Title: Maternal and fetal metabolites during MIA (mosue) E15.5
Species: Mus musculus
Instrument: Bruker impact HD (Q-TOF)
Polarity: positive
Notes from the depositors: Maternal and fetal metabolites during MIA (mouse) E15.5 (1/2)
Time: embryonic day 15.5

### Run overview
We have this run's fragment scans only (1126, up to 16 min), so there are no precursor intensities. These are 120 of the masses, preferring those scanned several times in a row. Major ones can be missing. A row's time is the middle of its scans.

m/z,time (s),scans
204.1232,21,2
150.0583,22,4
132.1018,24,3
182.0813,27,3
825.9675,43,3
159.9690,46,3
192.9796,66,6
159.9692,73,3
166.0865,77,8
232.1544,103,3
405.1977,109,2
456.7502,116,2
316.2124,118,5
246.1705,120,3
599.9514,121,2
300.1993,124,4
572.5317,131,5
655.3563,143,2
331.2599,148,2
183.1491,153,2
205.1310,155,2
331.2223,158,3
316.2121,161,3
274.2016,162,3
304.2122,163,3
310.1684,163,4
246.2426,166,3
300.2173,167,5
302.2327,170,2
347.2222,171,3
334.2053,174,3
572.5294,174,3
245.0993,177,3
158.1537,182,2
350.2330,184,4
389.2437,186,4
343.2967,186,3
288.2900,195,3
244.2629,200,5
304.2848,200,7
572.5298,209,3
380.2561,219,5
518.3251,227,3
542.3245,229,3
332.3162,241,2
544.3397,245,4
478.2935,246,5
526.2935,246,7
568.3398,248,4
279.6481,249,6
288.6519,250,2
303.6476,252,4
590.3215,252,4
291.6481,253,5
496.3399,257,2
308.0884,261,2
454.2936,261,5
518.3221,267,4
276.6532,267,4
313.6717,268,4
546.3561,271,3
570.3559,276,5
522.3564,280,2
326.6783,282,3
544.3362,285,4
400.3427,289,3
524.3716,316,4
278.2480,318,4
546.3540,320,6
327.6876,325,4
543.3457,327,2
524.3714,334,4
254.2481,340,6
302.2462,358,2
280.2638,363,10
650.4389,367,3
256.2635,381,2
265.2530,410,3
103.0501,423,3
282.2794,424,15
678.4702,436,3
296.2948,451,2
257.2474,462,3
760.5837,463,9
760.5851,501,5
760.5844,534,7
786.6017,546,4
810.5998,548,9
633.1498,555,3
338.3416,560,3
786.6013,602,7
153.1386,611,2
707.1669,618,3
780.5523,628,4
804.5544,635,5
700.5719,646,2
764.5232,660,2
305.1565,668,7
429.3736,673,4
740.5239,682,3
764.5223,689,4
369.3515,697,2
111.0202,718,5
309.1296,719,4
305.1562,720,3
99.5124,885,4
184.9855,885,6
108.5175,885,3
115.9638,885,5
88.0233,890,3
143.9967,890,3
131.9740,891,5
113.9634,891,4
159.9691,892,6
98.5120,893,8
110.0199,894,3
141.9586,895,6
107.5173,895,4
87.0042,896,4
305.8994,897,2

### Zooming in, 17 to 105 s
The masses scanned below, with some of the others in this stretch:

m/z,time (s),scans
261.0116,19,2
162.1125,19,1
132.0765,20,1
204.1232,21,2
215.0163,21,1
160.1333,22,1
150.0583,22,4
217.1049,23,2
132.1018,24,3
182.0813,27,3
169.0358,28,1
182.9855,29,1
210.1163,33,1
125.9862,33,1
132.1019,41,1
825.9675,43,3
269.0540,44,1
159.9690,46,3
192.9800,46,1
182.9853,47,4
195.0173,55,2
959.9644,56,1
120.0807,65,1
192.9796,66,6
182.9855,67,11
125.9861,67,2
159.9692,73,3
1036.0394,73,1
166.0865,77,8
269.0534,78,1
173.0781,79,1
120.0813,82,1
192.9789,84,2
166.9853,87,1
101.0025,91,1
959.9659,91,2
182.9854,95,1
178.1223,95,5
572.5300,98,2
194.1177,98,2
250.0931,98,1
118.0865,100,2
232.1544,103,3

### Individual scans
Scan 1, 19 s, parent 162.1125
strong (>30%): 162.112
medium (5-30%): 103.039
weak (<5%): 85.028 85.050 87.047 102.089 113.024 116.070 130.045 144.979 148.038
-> Composition C7H16NO3+; not identified further.

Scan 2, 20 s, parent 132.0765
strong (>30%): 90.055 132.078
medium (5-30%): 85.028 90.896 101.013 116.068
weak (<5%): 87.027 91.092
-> Small ions: 90.055 C3H8NO2+, 85.028 C4H5O2+.

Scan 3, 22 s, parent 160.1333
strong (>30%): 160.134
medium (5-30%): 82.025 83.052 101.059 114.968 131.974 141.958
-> Composition C8H18NO2+; not identified further.

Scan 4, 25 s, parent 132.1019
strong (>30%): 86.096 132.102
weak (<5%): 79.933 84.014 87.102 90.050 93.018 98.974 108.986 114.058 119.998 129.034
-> Likely formula C6H13NO2 ([M+H]+, ion C6H14NO2+). This scan alone may not settle the call.
Chance of each structure for C6H13NO2 [M+H]+:
0.09 2-(propylamino)propanoic acid, CCCNC(C)C(=O)O
0.08 Leucine, CC(C)CC(N)C(=O)O
0.83 other
Peak assignments:
m/z 132.102 C6H14NO2+ (precursor)
m/z 86.096 C5H12N+

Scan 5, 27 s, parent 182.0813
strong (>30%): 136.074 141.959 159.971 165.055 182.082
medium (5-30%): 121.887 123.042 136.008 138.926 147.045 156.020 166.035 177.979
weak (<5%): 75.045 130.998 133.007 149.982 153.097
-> Composition C9H12NO3+; not identified further. Some main peaks are unassigned, so the spectrum may be mixed.

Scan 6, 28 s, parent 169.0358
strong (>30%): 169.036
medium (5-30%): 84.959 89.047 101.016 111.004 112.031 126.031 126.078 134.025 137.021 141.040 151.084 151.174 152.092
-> Tentatively Uric acid, O=c1[nH]c(=O)c2[nH]c(O)nc2[nH]1 or a related isomer (C5H4N4O3, [M+H]+).

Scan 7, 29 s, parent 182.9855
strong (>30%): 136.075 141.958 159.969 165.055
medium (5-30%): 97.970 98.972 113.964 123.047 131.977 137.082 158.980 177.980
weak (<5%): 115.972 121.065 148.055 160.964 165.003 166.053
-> Likely inorganic or metal-containing ion.

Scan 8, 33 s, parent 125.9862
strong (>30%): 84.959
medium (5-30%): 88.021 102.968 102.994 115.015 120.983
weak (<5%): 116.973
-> Probably not a sample metabolite as such: calcium adduct ion, CaC3H4NO2+.

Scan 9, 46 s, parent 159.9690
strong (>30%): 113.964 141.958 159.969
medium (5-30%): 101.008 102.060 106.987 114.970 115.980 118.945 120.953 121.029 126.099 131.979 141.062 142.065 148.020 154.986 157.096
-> Likely inorganic or metal-containing ion. This scan alone may not settle the call.

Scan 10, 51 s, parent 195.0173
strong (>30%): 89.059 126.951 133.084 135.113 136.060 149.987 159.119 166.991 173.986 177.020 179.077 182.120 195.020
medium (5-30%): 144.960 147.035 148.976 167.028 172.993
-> Neutral losses: C2H6O to 148.976.

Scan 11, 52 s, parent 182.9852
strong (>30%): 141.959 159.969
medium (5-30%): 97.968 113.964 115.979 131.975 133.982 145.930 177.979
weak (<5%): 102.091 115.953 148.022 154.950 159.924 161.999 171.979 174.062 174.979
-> Likely inorganic or metal-containing ion.

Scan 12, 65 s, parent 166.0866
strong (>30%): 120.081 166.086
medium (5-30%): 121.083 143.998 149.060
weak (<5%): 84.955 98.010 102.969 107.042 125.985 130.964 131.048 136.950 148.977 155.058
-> Likely Phenylalanine, NC(Cc1ccccc1)C(=O)O (C9H11NO2, [M+H]+). This scan alone may not settle the call.
Chance of each structure for C9H11NO2 [M+H]+:
0.81 Phenylalanine, NC(Cc1ccccc1)C(=O)O
0.19 other
Peak assignments:
m/z 166.086 C9H12NO2+ (precursor)
m/z 149.060 C9H9O2+
m/z 120.081 C8H10N+ phenylalanine immonium

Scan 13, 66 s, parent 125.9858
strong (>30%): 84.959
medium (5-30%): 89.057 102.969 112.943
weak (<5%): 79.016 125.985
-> Probably not a sample metabolite as such: calcium adduct ion, CaC3H4NO2+. This scan alone may not settle the call.

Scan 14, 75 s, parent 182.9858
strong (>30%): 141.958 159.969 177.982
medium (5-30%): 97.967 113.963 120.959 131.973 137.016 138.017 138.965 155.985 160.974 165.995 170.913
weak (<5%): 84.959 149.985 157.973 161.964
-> Likely inorganic or metal-containing ion.

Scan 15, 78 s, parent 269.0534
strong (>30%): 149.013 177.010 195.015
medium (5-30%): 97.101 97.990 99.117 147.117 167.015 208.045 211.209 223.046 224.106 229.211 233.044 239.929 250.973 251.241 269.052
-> Tentative formulas, best first: C12H8F3N2O2+ 0.20. Neutral losses: CH2O2 to 223.046.

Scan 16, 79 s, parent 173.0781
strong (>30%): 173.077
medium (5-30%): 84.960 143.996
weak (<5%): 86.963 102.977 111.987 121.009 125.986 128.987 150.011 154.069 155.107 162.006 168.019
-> Likely inorganic or metal-containing ion. This scan alone may not settle the call.

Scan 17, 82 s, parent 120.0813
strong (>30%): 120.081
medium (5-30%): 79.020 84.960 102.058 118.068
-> Best ion formula, uncertain: C8H10N+. Possibly formed in the source.

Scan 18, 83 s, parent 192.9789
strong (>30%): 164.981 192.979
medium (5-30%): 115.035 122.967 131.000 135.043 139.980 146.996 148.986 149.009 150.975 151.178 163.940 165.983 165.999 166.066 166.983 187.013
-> Best ion formula, uncertain: C5H5O6S+. This scan alone may not settle the call.

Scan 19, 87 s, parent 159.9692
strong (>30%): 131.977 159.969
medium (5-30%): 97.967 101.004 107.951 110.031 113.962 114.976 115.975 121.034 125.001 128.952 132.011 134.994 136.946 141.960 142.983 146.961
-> Best ion formula, uncertain: C4H2NO4S+. This scan alone may not settle the call.

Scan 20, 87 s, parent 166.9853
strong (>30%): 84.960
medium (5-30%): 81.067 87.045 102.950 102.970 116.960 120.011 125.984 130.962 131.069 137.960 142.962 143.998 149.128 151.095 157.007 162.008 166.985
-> Likely inorganic or metal-containing ion. This scan alone may not settle the call.

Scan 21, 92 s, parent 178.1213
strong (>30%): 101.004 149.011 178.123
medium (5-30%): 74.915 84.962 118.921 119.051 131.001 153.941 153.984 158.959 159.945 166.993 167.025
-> Best ion formula, uncertain: C11H16NO+. This scan alone may not settle the call.

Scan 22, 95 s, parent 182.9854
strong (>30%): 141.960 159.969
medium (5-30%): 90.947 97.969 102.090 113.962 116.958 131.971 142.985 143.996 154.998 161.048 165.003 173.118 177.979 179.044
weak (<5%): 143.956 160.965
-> Likely inorganic or metal-containing ion.

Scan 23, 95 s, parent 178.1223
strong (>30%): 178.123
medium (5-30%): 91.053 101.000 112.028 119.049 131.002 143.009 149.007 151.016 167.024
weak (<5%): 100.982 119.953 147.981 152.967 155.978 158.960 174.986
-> Best ion formula, uncertain: C11H16NO+.

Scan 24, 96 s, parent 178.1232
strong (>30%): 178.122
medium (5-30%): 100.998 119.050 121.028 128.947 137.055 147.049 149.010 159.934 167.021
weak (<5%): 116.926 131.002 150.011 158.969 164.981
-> Best ion formula, uncertain: C11H16NO+. This scan alone may not settle the call.

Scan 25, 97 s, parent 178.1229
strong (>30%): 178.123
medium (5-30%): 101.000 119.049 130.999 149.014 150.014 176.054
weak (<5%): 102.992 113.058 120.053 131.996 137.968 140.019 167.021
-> Best ion formula, uncertain: C11H16NO+. This scan alone may not settle the call.

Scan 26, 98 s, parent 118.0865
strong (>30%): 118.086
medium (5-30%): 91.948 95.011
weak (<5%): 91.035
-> Best ion formula, uncertain: C5H12NO2+.

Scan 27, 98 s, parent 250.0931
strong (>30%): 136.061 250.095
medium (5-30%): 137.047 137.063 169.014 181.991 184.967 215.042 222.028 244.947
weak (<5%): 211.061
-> Not annotated.

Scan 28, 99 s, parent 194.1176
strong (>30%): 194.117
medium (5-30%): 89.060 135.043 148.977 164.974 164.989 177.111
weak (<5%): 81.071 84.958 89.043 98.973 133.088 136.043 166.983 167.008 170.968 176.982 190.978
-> Likely formula C11H15NO2 ([M+H]+, ion C11H16NO2+).

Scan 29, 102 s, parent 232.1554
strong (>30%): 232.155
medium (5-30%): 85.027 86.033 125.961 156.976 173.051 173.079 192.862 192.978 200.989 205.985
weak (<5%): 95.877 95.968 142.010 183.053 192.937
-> Best ion formula, uncertain: C11H22NO4+.

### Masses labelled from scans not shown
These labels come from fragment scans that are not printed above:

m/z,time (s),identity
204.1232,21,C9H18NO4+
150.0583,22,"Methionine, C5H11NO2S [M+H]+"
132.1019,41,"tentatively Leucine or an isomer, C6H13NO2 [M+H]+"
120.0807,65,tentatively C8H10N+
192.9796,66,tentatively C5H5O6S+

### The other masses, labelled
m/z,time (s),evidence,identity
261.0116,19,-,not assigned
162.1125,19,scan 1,probably C7H16NO3+
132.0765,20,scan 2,not assigned
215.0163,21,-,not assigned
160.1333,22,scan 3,probably C8H18NO2+
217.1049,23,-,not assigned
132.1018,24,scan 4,probably C6H13NO2 [M+H]+
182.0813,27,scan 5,probably C9H12NO3+ (the spectrum may be mixed)
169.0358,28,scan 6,"tentatively Uric acid or an isomer, C5H4N4O3 [M+H]+"
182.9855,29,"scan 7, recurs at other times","probably an inorganic or metal-containing ion (perhaps background, or a peak's tail)"
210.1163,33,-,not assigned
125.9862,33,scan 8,probably a calcium adduct ion
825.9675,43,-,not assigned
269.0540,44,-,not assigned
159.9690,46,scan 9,probably an inorganic or metal-containing ion
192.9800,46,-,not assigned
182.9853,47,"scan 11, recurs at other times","probably an inorganic or metal-containing ion (perhaps background, or a peak's tail)"
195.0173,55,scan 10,not assigned
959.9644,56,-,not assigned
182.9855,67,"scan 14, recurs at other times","probably an inorganic or metal-containing ion (perhaps background, or a peak's tail)"
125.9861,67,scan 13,probably a calcium adduct ion
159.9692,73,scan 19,tentatively C4H2NO4S+
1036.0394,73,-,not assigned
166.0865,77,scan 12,"likely Phenylalanine, C9H11NO2 [M+H]+"
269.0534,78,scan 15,not assigned
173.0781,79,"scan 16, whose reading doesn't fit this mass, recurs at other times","not assigned (perhaps background, or a peak's tail)"
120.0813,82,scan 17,tentatively C8H10N+
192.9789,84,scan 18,tentatively C5H5O6S+
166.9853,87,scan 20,probably an inorganic or metal-containing ion
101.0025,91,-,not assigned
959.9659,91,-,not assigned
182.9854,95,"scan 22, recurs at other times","probably an inorganic or metal-containing ion (perhaps background, or a peak's tail)"
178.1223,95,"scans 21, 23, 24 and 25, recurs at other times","tentatively C11H16NO+ (perhaps background, or a peak's tail)"
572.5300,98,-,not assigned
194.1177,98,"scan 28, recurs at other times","probably C11H15NO2 [M+H]+ (perhaps background, or a peak's tail)"
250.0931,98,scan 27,not assigned
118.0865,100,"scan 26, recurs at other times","tentatively C5H12NO2+ (perhaps background, or a peak's tail)"
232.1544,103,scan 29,tentatively C11H22NO4+